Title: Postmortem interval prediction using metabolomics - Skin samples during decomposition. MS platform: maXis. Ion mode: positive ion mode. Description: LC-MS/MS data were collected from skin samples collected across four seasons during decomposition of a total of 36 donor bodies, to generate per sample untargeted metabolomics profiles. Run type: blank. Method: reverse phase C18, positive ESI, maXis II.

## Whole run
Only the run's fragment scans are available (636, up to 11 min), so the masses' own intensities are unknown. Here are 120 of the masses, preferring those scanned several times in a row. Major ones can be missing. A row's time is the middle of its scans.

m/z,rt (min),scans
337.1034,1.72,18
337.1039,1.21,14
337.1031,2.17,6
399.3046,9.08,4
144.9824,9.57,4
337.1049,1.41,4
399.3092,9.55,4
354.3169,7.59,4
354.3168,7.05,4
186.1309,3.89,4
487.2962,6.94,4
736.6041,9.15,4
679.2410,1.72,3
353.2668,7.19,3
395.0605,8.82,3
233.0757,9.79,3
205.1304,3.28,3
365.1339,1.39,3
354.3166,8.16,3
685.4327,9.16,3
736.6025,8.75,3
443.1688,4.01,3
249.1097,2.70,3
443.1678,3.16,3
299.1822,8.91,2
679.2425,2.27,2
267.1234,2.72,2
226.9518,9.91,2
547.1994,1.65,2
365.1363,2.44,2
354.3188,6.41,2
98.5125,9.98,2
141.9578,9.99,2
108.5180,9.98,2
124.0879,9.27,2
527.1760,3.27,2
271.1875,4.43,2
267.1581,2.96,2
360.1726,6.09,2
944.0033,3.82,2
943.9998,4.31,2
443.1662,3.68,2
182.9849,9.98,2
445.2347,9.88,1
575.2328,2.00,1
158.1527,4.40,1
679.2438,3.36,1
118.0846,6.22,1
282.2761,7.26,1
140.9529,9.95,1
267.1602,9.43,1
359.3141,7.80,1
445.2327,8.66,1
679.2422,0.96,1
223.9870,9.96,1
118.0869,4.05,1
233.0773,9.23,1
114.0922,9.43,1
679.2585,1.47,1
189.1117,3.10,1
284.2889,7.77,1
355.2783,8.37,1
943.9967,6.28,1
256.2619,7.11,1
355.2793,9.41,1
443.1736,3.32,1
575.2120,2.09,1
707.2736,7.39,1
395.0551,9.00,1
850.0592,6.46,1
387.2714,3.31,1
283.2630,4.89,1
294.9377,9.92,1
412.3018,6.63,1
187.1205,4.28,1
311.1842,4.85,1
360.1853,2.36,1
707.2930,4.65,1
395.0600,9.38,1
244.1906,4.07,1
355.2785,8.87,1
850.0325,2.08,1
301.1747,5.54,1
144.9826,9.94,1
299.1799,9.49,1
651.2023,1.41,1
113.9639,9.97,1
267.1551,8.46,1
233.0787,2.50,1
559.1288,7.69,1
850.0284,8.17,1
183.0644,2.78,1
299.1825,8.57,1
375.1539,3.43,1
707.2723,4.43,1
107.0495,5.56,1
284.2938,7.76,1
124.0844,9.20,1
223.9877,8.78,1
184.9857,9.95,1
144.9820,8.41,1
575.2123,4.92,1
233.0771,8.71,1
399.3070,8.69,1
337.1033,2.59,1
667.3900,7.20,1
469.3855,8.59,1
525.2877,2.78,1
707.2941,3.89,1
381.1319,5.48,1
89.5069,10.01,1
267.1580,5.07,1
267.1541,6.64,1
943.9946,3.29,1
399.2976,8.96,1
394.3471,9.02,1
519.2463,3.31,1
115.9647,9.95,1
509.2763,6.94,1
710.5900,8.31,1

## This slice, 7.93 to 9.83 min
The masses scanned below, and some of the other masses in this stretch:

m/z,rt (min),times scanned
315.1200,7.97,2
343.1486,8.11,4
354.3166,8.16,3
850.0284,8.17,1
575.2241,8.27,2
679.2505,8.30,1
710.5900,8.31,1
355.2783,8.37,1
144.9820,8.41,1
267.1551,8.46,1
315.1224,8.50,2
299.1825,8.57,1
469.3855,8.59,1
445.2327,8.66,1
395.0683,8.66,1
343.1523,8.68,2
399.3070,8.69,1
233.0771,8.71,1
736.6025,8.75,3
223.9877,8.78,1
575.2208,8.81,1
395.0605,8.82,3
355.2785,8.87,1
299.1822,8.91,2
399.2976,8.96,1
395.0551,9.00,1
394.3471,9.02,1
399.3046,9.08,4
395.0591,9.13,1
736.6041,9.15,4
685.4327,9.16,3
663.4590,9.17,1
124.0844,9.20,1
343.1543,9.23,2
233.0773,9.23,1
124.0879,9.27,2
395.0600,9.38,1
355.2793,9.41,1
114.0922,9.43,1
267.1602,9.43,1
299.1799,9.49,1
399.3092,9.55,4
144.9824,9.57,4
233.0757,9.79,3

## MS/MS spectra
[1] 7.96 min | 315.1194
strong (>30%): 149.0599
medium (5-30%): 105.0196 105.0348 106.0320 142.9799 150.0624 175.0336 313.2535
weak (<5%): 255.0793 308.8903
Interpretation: [M+H]+ of C18H18O5, probably Diethylene glycol dibenzoate, O=C(OCCOCCOC(=O)c1ccccc1)c1ccccc1. A better scan would help confirm this.
Fragment ions:
  149.0599 = C9H9O2+
  105.0348 = C7H5O+ benzoyl
  105.0196 = C3H5O4+
Possible structures for C18H18O5 [M+H]+ (probability):
  Diethylene glycol dibenzoate, O=C(OCCOCCOC(=O)c1ccccc1)c1ccccc1, p=86%
  not listed, p=14%

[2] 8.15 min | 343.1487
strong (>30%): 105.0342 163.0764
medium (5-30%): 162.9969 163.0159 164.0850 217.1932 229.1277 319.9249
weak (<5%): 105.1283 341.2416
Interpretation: [M+H]+ of C20H22O5; best candidate, uncertain: Di(propylene glycol) dibenzoate, CC(COCC(C)OC(=O)c1ccccc1)OC(=O)c1ccccc1. Likely class: Benzene and substituted derivatives.
Fragment ions:
  163.0764 = C10H11O2+
  105.0342 = C7H5O+
Possible structures for C20H22O5 [M+H]+ (probability):
  Di(propylene glycol) dibenzoate, CC(COCC(C)OC(=O)c1ccccc1)OC(=O)c1ccccc1, p=58%
  2-(2-benzoyloxypropoxy)propyl benzoate, CC(COC(=O)c1ccccc1)OCC(C)OC(=O)c1ccccc1, p=11%
  3-(3-benzoyloxypropoxy)propyl benzoate, O=C(OCCCOCCCOC(=O)c1ccccc1)c1ccccc1, p=10%
  2-(1-benzoyloxypropan-2-yloxy)propyl benzoate, CC(COC(=O)c1ccccc1)OC(C)COC(=O)c1ccccc1, p=9%
  not listed, p=12%

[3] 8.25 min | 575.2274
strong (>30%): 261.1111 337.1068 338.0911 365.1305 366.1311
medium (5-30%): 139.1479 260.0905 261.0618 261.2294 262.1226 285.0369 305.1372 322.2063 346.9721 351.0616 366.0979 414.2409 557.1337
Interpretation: Ion C31H36NaO9+, likely [M+Na]+ of C31H36O9; structure open. A better scan would help confirm this.
Fragment ions:
  261.0618 = C10H13O8+
  139.1479 = C10H19+

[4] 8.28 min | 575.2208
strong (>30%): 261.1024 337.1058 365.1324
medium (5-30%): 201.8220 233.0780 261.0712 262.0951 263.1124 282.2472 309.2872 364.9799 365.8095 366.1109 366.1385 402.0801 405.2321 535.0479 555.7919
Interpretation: Ion C31H36NaO9+, likely [M+Na]+ of C31H36O9; structure open. A better scan would help confirm this.
Fragment ions:
  365.1324 = C20H22NaO5+
  233.0780 = C11H14NaO4+

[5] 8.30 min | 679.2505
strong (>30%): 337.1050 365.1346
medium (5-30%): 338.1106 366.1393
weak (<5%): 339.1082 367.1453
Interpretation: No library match. Ranked ion formulas (unconfirmed): C40H39O10+ 0.15.

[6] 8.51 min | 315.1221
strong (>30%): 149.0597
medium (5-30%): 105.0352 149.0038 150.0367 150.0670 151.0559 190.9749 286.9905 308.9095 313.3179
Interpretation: [M+H]+ of C18H18O5, probably Diethylene glycol dibenzoate, O=C(OCCOCCOC(=O)c1ccccc1)c1ccccc1.
Fragment ions:
  151.0559 = C12H7+
  149.0597 = C9H9O2+
  105.0352 = C7H5O+ benzoyl
Possible structures for C18H18O5 [M+H]+ (probability):
  Diethylene glycol dibenzoate, O=C(OCCOCCOC(=O)c1ccccc1)c1ccccc1, p=81%
  not listed, p=19%

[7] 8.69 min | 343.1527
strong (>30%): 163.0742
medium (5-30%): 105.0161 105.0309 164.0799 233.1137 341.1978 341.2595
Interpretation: [M+H]+ of C20H22O5, probably Di(propylene glycol) dibenzoate, CC(COCC(C)OC(=O)c1ccccc1)OC(=O)c1ccccc1. A better scan would help confirm this.
Fragment ions:
  163.0742 = C10H11O2+
Possible structures for C20H22O5 [M+H]+ (probability):
  Di(propylene glycol) dibenzoate, CC(COCC(C)OC(=O)c1ccccc1)OC(=O)c1ccccc1, p=76%
  2-(2-benzoyloxypropoxy)propyl benzoate, CC(COC(=O)c1ccccc1)OCC(C)OC(=O)c1ccccc1, p=4%
  not listed, p=20%

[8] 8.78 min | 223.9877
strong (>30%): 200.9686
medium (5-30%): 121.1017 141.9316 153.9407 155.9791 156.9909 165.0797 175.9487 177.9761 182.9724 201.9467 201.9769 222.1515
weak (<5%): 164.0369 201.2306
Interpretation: Reads as inorganic or metal-containing ion. A better scan would help confirm this.

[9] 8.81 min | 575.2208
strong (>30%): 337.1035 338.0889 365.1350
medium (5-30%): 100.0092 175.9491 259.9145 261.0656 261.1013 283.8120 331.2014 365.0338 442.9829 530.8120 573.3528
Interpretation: Ion C31H36NaO9+, likely [M+Na]+ of C31H36O9; structure open. A better scan would help confirm this.
Fragment ions:
  331.2014 = C22H28NaO+

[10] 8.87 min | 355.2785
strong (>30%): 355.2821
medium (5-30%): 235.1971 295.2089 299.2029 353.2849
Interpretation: Tentative composition C19H40NaO4+. Possibly formed in the source.

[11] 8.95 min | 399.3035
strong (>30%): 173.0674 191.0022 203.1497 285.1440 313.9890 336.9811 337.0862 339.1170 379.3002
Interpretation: Tentative composition C28H40Na+. This ion alone may not settle the call.

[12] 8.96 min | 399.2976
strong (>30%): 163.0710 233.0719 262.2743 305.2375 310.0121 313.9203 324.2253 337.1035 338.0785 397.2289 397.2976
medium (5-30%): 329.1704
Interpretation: Tentative composition C28H40Na+. This ion alone may not settle the call.

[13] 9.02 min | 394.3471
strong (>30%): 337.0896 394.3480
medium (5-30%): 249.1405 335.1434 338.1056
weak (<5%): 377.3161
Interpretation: Tentative composition C28H44N+. This ion alone may not settle the call.

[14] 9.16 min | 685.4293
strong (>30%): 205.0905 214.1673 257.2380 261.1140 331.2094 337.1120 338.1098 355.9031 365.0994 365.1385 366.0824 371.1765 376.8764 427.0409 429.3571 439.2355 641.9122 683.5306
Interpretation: Tentative composition C42H63NaO4P+. This ion alone may not settle the call.

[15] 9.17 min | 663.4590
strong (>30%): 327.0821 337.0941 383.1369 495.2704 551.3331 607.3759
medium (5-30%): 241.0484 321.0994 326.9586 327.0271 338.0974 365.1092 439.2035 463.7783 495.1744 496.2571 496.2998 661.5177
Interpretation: Tentative composition C42H64O4P+. A better scan would help confirm this.

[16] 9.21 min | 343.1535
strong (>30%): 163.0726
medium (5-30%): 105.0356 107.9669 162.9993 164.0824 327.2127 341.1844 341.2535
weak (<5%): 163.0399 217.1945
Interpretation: Composition C20H23O5+; not identified further. A better scan would help confirm this. Much of the strong signal is not assigned to this ion.

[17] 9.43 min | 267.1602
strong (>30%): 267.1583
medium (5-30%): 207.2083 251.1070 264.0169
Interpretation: Tentative composition C15H23O4+. A better scan would help confirm this.

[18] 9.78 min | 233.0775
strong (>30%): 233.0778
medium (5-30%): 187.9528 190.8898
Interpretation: Tentative composition C11H14NaO4+. This ion alone may not settle the call.

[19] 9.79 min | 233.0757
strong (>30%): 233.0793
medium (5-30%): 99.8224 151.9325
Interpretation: Tentative composition C11H14NaO4+. This ion alone may not settle the call.

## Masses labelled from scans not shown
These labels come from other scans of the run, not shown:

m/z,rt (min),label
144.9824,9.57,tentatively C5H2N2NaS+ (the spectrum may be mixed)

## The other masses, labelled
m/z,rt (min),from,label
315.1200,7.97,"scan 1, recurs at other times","likely Diethylene glycol dibenzoate, C18H18O5 [M+H]+, usually a lab contaminant (perhaps background, or a peak's tail)"
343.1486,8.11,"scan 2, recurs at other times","tentatively Di(propylene glycol) dibenzoate, C20H22O5 [M+H]+, usually a lab contaminant (perhaps background, or a peak's tail)"
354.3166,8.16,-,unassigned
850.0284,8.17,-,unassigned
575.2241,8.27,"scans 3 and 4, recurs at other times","probably C31H36O9 [M+Na]+ (perhaps background, or a peak's tail)"
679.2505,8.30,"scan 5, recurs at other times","unassigned (perhaps background, or a peak's tail)"
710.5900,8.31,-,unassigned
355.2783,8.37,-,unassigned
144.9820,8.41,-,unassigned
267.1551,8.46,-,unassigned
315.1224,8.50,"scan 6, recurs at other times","likely Diethylene glycol dibenzoate, C18H18O5 [M+H]+, usually a lab contaminant (perhaps background, or a peak's tail)"
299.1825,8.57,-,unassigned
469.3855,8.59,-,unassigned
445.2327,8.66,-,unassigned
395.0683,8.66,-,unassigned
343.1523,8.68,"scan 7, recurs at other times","likely Di(propylene glycol) dibenzoate, C20H22O5 [M+H]+, usually a lab contaminant (perhaps background, or a peak's tail)"
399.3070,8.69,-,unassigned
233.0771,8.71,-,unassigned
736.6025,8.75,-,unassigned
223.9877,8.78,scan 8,probably an inorganic or metal-containing ion
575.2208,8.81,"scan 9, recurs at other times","probably C31H36O9 [M+Na]+ (perhaps background, or a peak's tail)"
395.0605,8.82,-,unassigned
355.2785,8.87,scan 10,tentatively C19H40NaO4+
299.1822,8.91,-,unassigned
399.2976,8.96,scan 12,tentatively C28H40Na+
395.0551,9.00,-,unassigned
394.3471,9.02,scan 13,tentatively C28H44N+
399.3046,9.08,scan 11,tentatively C28H40Na+
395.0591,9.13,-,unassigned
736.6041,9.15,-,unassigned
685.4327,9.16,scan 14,tentatively C42H63NaO4P+
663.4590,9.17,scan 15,tentatively C42H64O4P+
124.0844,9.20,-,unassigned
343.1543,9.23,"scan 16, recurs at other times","probably C20H23O5+ (the spectrum may be mixed) (perhaps background, or a peak's tail)"
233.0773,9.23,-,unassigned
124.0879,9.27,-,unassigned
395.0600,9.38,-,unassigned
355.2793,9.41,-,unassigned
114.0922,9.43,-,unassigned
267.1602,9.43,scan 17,tentatively C15H23O4+
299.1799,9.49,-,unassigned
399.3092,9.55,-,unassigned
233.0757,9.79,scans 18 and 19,tentatively C11H14NaO4+